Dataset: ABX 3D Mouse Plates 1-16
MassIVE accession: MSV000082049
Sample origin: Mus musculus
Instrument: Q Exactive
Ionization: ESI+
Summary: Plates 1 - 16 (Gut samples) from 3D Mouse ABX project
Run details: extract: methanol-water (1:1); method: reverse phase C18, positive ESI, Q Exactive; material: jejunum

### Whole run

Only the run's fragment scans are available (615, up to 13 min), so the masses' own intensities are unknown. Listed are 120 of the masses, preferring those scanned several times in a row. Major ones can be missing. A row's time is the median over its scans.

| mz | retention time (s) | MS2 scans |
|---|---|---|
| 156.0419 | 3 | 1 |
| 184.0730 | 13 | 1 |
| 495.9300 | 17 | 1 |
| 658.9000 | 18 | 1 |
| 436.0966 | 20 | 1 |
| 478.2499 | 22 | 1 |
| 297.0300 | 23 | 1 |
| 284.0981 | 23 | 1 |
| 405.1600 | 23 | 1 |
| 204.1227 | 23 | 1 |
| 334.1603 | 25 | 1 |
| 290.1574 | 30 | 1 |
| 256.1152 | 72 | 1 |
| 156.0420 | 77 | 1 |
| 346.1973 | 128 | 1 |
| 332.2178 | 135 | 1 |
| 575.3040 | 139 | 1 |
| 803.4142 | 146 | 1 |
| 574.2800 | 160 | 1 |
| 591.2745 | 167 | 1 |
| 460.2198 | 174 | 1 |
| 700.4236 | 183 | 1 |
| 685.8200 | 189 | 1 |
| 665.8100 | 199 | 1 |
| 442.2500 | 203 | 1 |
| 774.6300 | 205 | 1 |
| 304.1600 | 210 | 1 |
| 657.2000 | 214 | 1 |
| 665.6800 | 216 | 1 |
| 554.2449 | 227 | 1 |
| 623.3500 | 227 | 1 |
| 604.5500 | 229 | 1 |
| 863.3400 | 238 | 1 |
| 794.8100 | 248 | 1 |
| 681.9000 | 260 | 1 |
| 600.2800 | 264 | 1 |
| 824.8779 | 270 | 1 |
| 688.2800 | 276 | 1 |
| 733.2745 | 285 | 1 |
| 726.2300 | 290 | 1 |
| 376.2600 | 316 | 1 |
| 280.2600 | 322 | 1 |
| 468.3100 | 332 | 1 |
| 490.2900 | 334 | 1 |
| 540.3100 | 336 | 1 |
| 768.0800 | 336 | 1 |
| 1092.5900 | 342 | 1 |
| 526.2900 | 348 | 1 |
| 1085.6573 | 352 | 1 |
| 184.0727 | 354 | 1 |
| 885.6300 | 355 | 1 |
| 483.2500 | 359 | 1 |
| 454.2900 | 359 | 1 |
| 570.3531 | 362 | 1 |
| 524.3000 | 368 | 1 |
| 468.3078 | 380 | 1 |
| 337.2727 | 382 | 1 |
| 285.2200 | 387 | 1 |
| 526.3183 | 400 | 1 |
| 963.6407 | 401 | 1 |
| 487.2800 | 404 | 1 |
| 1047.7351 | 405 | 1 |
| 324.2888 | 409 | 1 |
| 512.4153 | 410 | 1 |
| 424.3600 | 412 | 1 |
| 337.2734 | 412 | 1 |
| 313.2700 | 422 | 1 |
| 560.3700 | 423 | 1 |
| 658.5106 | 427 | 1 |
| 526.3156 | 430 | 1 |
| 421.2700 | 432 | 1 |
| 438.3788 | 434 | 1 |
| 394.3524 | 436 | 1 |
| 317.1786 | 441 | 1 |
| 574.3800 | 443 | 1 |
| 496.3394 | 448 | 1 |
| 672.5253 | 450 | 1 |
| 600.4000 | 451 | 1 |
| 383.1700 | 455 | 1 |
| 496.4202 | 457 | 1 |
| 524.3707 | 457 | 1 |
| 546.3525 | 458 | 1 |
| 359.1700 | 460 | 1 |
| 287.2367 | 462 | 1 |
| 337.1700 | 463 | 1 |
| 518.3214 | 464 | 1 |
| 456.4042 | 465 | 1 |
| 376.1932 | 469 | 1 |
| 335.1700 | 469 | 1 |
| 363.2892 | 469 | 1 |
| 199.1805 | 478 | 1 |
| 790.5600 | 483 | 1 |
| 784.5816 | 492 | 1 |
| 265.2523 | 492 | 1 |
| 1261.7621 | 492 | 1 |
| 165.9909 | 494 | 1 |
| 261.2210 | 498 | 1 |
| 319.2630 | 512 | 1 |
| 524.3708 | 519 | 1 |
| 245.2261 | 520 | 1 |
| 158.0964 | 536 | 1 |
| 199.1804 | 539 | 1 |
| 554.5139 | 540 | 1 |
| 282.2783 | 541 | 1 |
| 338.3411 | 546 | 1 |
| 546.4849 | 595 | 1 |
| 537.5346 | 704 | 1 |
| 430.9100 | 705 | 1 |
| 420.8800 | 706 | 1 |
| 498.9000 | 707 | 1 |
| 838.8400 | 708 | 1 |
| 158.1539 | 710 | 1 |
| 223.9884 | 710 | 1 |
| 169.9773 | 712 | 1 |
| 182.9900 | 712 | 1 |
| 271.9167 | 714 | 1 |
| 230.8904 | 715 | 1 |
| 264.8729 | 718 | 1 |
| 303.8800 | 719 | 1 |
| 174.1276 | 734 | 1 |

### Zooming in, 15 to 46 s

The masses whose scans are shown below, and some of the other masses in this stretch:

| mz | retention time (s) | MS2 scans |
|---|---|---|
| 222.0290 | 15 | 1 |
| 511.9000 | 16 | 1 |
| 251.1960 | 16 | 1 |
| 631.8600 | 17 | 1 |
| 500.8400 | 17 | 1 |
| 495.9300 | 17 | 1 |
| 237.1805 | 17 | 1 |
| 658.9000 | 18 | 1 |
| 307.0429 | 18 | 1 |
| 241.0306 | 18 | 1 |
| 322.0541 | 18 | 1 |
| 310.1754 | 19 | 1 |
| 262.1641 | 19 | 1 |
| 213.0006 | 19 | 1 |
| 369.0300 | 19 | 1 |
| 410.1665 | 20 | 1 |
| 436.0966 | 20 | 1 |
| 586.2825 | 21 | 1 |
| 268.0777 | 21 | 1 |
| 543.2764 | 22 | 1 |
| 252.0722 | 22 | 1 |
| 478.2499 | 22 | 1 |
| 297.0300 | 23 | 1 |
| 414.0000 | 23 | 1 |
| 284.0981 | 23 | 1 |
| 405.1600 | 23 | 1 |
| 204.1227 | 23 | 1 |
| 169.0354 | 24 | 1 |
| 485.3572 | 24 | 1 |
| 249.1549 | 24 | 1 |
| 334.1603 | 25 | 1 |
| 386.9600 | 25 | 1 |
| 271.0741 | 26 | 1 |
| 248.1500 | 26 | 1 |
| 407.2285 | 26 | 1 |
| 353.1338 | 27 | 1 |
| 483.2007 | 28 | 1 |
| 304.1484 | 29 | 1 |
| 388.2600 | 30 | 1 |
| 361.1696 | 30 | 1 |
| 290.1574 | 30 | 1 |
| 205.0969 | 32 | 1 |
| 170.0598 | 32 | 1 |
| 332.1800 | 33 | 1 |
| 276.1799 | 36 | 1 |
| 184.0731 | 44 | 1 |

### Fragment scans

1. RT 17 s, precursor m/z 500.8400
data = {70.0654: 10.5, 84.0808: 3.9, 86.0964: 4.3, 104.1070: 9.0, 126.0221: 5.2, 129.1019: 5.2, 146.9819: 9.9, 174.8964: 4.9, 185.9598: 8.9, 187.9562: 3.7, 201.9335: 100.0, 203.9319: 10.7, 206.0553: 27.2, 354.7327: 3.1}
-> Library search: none. No formula scored well. Small ions: 104.1070 C5H14NO+, 70.0654 C4H8N+.

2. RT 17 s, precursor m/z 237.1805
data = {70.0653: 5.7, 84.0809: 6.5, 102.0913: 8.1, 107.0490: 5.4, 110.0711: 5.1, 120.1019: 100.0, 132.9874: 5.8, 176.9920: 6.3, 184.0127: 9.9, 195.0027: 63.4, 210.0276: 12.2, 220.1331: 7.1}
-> Ion formula probably C10H25N2O4+. This ion alone may not settle the call.
Annotated peaks:
  120.1019 = C5H14NO2+
  107.0490 = C7H7O+
  102.0913 = C5H12NO+
  84.0809 = C5H10N+
  70.0653 = C4H8N+

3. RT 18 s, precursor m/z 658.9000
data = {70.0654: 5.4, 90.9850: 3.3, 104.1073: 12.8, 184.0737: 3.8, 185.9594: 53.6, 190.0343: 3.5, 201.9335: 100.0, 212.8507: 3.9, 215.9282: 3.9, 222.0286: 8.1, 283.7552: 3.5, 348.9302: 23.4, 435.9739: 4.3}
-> Reads as inorganic or metal-containing ion.

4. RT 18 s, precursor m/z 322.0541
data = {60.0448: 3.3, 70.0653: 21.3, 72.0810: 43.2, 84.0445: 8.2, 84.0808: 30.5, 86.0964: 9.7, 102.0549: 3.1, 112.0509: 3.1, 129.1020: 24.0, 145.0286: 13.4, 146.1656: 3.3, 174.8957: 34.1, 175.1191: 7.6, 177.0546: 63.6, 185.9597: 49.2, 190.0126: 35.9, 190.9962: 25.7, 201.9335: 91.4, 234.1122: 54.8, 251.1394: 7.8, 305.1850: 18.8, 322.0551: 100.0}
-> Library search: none. No formula scored well. Mass differences fit C5H8O4 to 190.0126. Small ions: 86.0964 C5H12N+, 84.0808 C5H10N+, 84.0445 C4H6NO+, 72.0810 C4H10N+, 70.0653 C4H8N+.

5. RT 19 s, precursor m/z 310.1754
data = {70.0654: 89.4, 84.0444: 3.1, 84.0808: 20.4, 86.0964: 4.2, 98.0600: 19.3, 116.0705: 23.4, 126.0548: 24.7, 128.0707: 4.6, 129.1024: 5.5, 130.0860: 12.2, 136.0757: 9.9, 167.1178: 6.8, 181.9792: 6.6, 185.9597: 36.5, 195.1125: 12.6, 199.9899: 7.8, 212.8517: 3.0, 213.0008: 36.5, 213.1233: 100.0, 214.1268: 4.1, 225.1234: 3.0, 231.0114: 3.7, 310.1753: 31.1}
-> [M+H]+ of C15H23N3O4; probably Pro-Pro-Pro, O=C(O)C1CCCN1C(=O)C1CCCN1C(=O)C1CCCN1 or a near isomer. Likely class: Polypeptides.
Annotated peaks:
  310.1753 = C15H24N3O4+ precursor
  213.1233 = C10H17N2O3+ (loss of C5H7NO)
  195.1125 = C10H15N2O2+
  167.1178 = C9H15N2O+
  136.0757 = C8H10NO+
  130.0860 = C6H12NO2+
  129.1024 = C6H13N2O+
  128.0707 = C6H10NO2+
  126.0548 = C6H8NO2+
  116.0705 = C5H10NO2+
  98.0600 = C5H8NO+
  86.0964 = C5H12N+
  84.0808 = C5H10N+
  70.0654 = C4H8N+

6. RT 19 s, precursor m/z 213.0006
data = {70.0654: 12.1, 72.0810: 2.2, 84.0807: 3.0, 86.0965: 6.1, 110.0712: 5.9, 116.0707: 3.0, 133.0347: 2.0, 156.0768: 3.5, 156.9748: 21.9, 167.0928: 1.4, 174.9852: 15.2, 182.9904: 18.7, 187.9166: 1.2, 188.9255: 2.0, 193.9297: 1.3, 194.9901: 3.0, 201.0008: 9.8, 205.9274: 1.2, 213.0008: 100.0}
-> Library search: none. No formula scored well. Mass differences fit H2O to 194.9901, CH2O to 182.9904.

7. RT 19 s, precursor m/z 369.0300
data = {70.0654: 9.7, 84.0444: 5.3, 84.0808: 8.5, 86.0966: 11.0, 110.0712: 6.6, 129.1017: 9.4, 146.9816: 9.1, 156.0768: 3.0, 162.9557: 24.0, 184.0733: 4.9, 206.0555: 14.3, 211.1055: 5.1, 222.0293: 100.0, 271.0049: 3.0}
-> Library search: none. No formula scored well. Small ions: 110.0712 C5H8N3+, 86.0966 C5H12N+, 84.0808 C5H10N+, 84.0444 C4H6NO+, 70.0654 C4H8N+.

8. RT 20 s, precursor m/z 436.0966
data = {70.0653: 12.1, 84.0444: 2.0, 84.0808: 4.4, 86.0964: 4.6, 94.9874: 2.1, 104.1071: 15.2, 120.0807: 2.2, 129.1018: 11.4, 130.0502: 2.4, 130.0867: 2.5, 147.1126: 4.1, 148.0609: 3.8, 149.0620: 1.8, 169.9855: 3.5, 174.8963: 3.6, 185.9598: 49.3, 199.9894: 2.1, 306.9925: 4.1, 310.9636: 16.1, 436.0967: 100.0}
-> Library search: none. No formula scored well. Small ions: 147.1126 C6H15N2O2+, 130.0867 C6H12NO2+, 104.1071 C5H14NO+, 86.0964 C5H12N+, 84.0808 C5H10N+, 70.0653 C4H8N+.

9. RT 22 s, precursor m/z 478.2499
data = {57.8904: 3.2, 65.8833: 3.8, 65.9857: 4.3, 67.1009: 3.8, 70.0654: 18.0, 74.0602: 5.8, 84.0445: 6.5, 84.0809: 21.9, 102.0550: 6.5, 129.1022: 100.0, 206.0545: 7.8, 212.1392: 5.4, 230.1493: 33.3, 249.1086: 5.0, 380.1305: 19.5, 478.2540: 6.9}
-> Ion formula probably C19H36N5O9+. This ion alone may not settle the call.
Annotated peaks:
  478.2540 = C19H36N5O9+ precursor
  249.1086 = C9H17N2O6+
  230.1493 = C10H20N3O3+
  212.1392 = C10H18N3O2+
  129.1022 = C6H13N2O+
  102.0550 = C4H8NO2+
  84.0809 = C5H10N+
  84.0445 = C4H6NO+
  74.0602 = C3H8NO+
  70.0654 = C4H8N+

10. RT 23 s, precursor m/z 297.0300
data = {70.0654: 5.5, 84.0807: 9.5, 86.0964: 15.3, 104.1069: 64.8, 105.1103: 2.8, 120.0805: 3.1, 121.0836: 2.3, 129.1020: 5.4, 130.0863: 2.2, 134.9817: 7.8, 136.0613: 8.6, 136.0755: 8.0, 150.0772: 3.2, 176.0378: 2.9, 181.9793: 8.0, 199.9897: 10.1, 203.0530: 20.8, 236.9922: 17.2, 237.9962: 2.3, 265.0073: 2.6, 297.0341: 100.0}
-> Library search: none. No formula scored well. Small ions: 86.0964 C5H12N+, 84.0807 C5H10N+, 70.0654 C4H8N+.

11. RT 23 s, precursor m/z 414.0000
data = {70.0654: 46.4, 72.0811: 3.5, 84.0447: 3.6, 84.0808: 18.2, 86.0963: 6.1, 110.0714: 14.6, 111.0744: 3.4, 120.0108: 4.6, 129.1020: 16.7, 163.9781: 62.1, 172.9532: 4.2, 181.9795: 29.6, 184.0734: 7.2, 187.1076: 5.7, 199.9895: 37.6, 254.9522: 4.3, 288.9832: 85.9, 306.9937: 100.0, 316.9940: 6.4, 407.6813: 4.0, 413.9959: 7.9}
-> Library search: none. No formula scored well. Small ions: 110.0714 C5H8N3+, 86.0963 C5H12N+, 84.0808 C5H10N+, 70.0654 C4H8N+.

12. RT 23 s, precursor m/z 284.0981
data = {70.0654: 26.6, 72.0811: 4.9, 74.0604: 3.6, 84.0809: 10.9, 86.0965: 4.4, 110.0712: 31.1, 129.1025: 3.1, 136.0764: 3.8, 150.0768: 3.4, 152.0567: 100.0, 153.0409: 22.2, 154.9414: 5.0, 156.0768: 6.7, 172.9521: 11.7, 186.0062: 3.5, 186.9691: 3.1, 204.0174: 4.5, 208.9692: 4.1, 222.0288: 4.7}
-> [M+H]+ of C10H13N5O5; best candidate, uncertain: Guanosine, Nc1nc2c(ncn2C2OC(CO)C(O)C2O)c(=O)[nH]1. Likely class: Purine nucleosides.
Ranked candidates for C10H13N5O5 [M+H]+:
  Guanosine, Nc1nc2c(ncn2C2OC(CO)C(O)C2O)c(=O)[nH]1 (64%)
  not listed (36%)
Annotated peaks:
  156.0768 = C6H10N3O2+
  153.0409 = C5H5N4O2+
  152.0567 = C5H6N5O+
  110.0712 = C5H8N3+
  84.0809 = C5H10N+
  72.0811 = C4H10N+
  70.0654 = C4H8N+

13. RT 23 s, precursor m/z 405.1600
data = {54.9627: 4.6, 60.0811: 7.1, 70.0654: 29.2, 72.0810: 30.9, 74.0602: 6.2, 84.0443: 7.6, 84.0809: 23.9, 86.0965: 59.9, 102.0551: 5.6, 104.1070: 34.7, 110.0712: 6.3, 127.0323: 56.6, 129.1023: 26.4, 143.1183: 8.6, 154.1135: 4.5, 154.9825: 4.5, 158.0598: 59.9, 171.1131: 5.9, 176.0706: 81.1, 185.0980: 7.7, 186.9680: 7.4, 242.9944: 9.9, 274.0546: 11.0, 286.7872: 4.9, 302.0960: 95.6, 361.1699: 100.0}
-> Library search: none. No formula scored well. Mass differences fit CO2 to 361.1699. Small ions: 171.1131 C8H15N2O2+, 143.1183 C7H15N2O+, 129.1023 C6H13N2O+, 110.0712 C5H8N3+, 104.1070 C5H14NO+, 102.0551 C4H8NO2+, 86.0965 C5H12N+, 84.0809 C5H10N+, 84.0443 C4H6NO+, 74.0602 C3H8NO+, 72.0810 C4H10N+, 70.0654 C4H8N+, 60.0811 C3H10N+.

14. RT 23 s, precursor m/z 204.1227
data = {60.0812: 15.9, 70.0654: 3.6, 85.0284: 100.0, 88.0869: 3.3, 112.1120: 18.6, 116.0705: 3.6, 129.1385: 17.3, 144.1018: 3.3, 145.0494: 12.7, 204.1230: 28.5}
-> [M]+ of C9H18NO4; a weak lead is Acetylcarnitine, CC(=O)OC(CC(=O)O)C[N+](C)(C)C or something close to it.
Annotated peaks:
  204.1230 = C9H18NO4+ precursor
  145.0494 = C6H9O4+ (loss of C3H9N)
  112.1120 = C7H14N+ (loss of C2H4O4)
  85.0284 = C4H5O2+
  60.0812 = C3H10N+

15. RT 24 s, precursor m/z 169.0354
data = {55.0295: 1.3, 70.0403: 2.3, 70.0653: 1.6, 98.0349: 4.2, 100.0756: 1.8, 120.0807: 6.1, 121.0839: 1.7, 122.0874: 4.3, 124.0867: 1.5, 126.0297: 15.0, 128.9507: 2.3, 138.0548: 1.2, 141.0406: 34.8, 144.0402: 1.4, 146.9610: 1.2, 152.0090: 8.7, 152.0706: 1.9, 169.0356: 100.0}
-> Likely Uric acid, O=c1[nH]c(=O)c2[nH]c(O)nc2[nH]1 (C5H4N4O3, [M+H]+). Likely class: Imidazopyrimidines.
Ranked candidates for C5H4N4O3 [M+H]+:
  Uric acid, O=c1[nH]c(=O)c2[nH]c(O)nc2[nH]1 (74%)
  2,4-dihydro-1H-pyrazolo[4,3-d]pyrimidine-3,5,7-trione, O=c1[nH]c(=O)c2[nH][nH]c(=O)c2[nH]1 (9%)
  5-amino-3,6-dihydro-[1,3]oxazolo[4,5-d]pyrimidine-2,7-dione, Nc1nc2[nH]c(=O)oc2c(=O)[nH]1 (4%)
  not listed (13%)
Annotated peaks:
  169.0356 = C5H5N4O3+ precursor
  141.0406 = C4H5N4O2+ (loss of CO)
  126.0297 = C4H4N3O2+ (loss of HNCO)
  98.0349 = C3H4N3O+ (loss of C2HNO2)

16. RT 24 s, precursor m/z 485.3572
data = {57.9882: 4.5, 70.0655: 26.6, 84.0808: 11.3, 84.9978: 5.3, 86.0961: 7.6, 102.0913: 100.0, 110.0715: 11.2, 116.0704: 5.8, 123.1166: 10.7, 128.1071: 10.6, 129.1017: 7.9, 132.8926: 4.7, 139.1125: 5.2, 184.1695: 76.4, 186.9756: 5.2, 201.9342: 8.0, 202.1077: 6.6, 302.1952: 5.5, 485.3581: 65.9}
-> [M+H]+ of C26H48N2O6; best candidate, uncertain: CC1(C)CC(OC(=O)CCC(=O)OC2CC(C)(C)N(CCO)C(C)(C)C2)CC(C)(C)N1CCO.
Ranked candidates for C26H48N2O6 [M+H]+:
  CC1(C)CC(OC(=O)CCC(=O)OC2CC(C)(C)N(CCO)C(C)(C)C2)CC(C)(C)N1CCO (62%)
  CCON1C(C)(C)CC(OC(=O)CCC(=O)OC2CC(C)(C)N(OCC)C(C)(C)C2)CC1(C)C (5%)
  not listed (33%)
Annotated peaks:
  485.3581 = C26H49N2O6+ precursor
  302.1952 = C15H28NO5+
  202.1077 = C9H16NO4+
  184.1695 = C11H22NO+
  139.1125 = C9H15O+
  129.1017 = C6H13N2O+
  128.1071 = C7H14NO+
  123.1166 = C9H15+
  116.0704 = C5H10NO2+
  102.0913 = C5H12NO+
  86.0961 = C5H12N+
  84.0808 = C5H10N+
  70.0655 = C4H8N+

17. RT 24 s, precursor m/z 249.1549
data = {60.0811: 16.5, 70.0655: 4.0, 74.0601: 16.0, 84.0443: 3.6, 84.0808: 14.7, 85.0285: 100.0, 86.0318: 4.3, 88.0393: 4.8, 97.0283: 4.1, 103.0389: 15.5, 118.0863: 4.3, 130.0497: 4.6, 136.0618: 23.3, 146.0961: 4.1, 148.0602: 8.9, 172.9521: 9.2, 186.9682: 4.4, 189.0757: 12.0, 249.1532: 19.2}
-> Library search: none. Formula candidates: C9H21N4O4+, score 0.30. Small ions: 84.0808 C5H10N+, 74.0601 C3H8NO+, 60.0811 C3H10N+.

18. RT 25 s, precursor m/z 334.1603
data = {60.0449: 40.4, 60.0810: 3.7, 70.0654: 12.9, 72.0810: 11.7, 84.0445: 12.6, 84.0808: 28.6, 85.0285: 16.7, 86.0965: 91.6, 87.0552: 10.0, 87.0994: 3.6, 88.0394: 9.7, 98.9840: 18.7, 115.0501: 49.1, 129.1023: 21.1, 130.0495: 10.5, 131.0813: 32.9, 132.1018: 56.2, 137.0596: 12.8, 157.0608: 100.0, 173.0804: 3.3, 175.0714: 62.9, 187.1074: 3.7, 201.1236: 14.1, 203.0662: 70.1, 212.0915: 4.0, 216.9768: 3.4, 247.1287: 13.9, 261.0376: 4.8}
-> [M+H]+ of C13H23N3O7; a weak lead is Ser-Asp-Leu, CC(C)CC(NC(=O)C(CC(=O)O)NC(=O)C(N)CO)C(=O)O or something close to it. Likely class: Polypeptides.
Ranked candidates for C13H23N3O7 [M+H]+:
  Ser-Asp-Leu, CC(C)CC(NC(=O)C(CC(=O)O)NC(=O)C(N)CO)C(=O)O (23%)
  Ser-Asp-Ile, CCC(C)C(NC(=O)C(CC(=O)O)NC(=O)C(N)CO)C(=O)O (8%)
  not listed (69%)
Annotated peaks:
  247.1287 = C10H19N2O5+ (loss of C3H5NO2)
  212.0915 = C10H14NO4+
  203.0662 = C7H11N2O5+
  201.1236 = C9H17N2O3+
  175.0714 = C6H11N2O4+
  157.0608 = C6H9N2O3+
  137.0596 = C8H9O2+
  132.1018 = C6H14NO2+
  131.0813 = C5H11N2O2+
  130.0495 = C5H8NO3+
  129.1023 = C6H13N2O+
  115.0501 = C4H7N2O2+
  88.0394 = C3H6NO2+
  87.0552 = C3H7N2O+
  86.0965 = C5H12N+
  85.0285 = C4H5O2+
  84.0808 = C5H10N+
  84.0445 = C4H6NO+
  72.0810 = C4H10N+
  70.0654 = C4H8N+
  60.0449 = C2H6NO+

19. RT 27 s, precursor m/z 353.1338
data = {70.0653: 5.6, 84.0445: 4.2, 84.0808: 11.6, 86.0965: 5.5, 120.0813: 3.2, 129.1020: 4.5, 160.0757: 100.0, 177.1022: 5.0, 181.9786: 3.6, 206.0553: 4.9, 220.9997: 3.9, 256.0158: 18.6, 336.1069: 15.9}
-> The ion is C16H21N2O7+.
Annotated peaks:
  336.1069 = C16H18NO7+ (loss of NH3)
  177.1022 = C10H13N2O+
  160.0757 = C10H10NO+
  129.1020 = C6H13N2O+
  86.0965 = C5H12N+
  84.0808 = C5H10N+
  84.0445 = C4H6NO+
  70.0653 = C4H8N+

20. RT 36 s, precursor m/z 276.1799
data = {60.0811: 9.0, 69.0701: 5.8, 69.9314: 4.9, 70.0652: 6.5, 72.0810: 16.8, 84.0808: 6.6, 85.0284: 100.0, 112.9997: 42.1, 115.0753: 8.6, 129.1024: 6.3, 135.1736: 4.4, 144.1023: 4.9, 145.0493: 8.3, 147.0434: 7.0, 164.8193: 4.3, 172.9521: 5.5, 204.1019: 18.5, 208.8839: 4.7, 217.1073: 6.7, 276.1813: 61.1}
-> [M+H]+ of CAR 6:0;O, C13H25NO5 (rule-based lipid annotation).
Annotated peaks:
  276.1813 = C13H26NO5+ precursor
  217.1073 = C10H17O5+ (loss of C3H9N)
  147.0434 = C9H7O2+
  145.0493 = C6H9O4+
  144.1023 = C7H14NO2+
  115.0753 = C6H11O2+
  85.0284 = C4H5O2+
  84.0808 = C5H10N+
  72.0810 = C4H10N+
  70.0652 = C4H8N+
  69.0701 = C5H9+
  60.0811 = C3H10N+

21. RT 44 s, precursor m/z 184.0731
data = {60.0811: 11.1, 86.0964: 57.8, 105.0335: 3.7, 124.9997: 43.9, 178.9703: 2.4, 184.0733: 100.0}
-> The ion is C5H15NO4P+.
Ranked candidates for C5H14NO4P [M]+:
  Phosphocholine, C[N+](C)(C)CCOP(=O)([O-])O (48%)
  not listed (52%)
Annotated peaks:
  184.0733 = C5H15NO4P+ precursor
  124.9997 = C2H6O4P+ (loss of C3H9N)
  86.0964 = C5H12N+ (loss of H3PO4)
  60.0811 = C3H10N+

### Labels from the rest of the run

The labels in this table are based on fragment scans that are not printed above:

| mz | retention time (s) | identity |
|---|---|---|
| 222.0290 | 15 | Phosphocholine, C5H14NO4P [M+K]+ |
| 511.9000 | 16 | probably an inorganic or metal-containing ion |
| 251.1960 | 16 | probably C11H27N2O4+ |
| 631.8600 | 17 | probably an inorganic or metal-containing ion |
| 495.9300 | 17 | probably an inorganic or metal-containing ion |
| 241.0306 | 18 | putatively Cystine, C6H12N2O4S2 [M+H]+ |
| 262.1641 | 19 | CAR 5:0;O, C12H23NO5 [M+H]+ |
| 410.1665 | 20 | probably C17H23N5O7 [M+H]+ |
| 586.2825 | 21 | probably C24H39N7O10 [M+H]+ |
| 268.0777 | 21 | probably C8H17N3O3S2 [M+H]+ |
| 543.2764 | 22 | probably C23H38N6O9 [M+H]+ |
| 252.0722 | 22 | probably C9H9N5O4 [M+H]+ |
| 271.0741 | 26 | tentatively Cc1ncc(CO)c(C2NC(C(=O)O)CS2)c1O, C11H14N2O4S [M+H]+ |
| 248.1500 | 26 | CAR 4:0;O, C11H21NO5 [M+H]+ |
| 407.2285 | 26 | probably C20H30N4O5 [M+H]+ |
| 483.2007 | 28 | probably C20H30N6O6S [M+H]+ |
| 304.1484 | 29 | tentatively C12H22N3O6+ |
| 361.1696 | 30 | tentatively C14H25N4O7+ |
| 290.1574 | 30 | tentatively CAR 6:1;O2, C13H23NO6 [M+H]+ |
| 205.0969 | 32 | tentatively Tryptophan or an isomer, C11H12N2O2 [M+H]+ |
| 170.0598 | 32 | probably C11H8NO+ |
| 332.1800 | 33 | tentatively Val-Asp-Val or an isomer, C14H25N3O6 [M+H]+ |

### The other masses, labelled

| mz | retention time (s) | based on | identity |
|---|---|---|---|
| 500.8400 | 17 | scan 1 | unlabelled |
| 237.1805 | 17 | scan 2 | tentatively C10H25N2O4+ |
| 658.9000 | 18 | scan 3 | probably an inorganic or metal-containing ion |
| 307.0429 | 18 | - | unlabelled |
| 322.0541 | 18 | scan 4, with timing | probably [M+K]+ of the molecule that gives 284.0981 (tentatively Guanosine) |
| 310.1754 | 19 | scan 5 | likely Pro-Pro-Pro or an isomer, C15H23N3O4 [M+H]+ |
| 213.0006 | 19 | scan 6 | unlabelled |
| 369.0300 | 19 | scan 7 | unlabelled |
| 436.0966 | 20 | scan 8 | unlabelled |
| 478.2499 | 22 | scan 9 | tentatively C19H36N5O9+ |
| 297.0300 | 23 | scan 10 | unlabelled |
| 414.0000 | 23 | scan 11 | unlabelled |
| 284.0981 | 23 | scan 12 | tentatively Guanosine, C10H13N5O5 [M+H]+ |
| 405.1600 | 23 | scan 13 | unlabelled |
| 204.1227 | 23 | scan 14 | tentatively Acetylcarnitine or an isomer, C9H18NO4 [M]+ |
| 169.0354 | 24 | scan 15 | likely Uric acid, C5H4N4O3 [M+H]+ |
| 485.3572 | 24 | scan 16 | tentatively CC1(C)CC(OC(=O)CCC(=O)OC2CC(C)(C)N(CCO)C(C)(C)C2)CC(C)(C)N1CCO, C26H48N2O6 [M+H]+, usually a lab contaminant |
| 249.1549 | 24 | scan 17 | unlabelled |
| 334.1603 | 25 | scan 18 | tentatively Ser-Asp-Leu or an isomer, C13H23N3O7 [M+H]+ |
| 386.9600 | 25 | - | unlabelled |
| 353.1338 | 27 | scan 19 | C16H21N2O7+ |
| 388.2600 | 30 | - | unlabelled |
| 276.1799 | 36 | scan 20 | CAR 6:0;O, C13H25NO5 [M+H]+ |
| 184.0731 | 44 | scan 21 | C5H15NO4P+ |

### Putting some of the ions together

- At 23 s, 2 masses probably come from one molecule, tentatively Guanosine (C10H13N5O5): 284.0981 [M+H]+ and 322.0541 [M+K]+.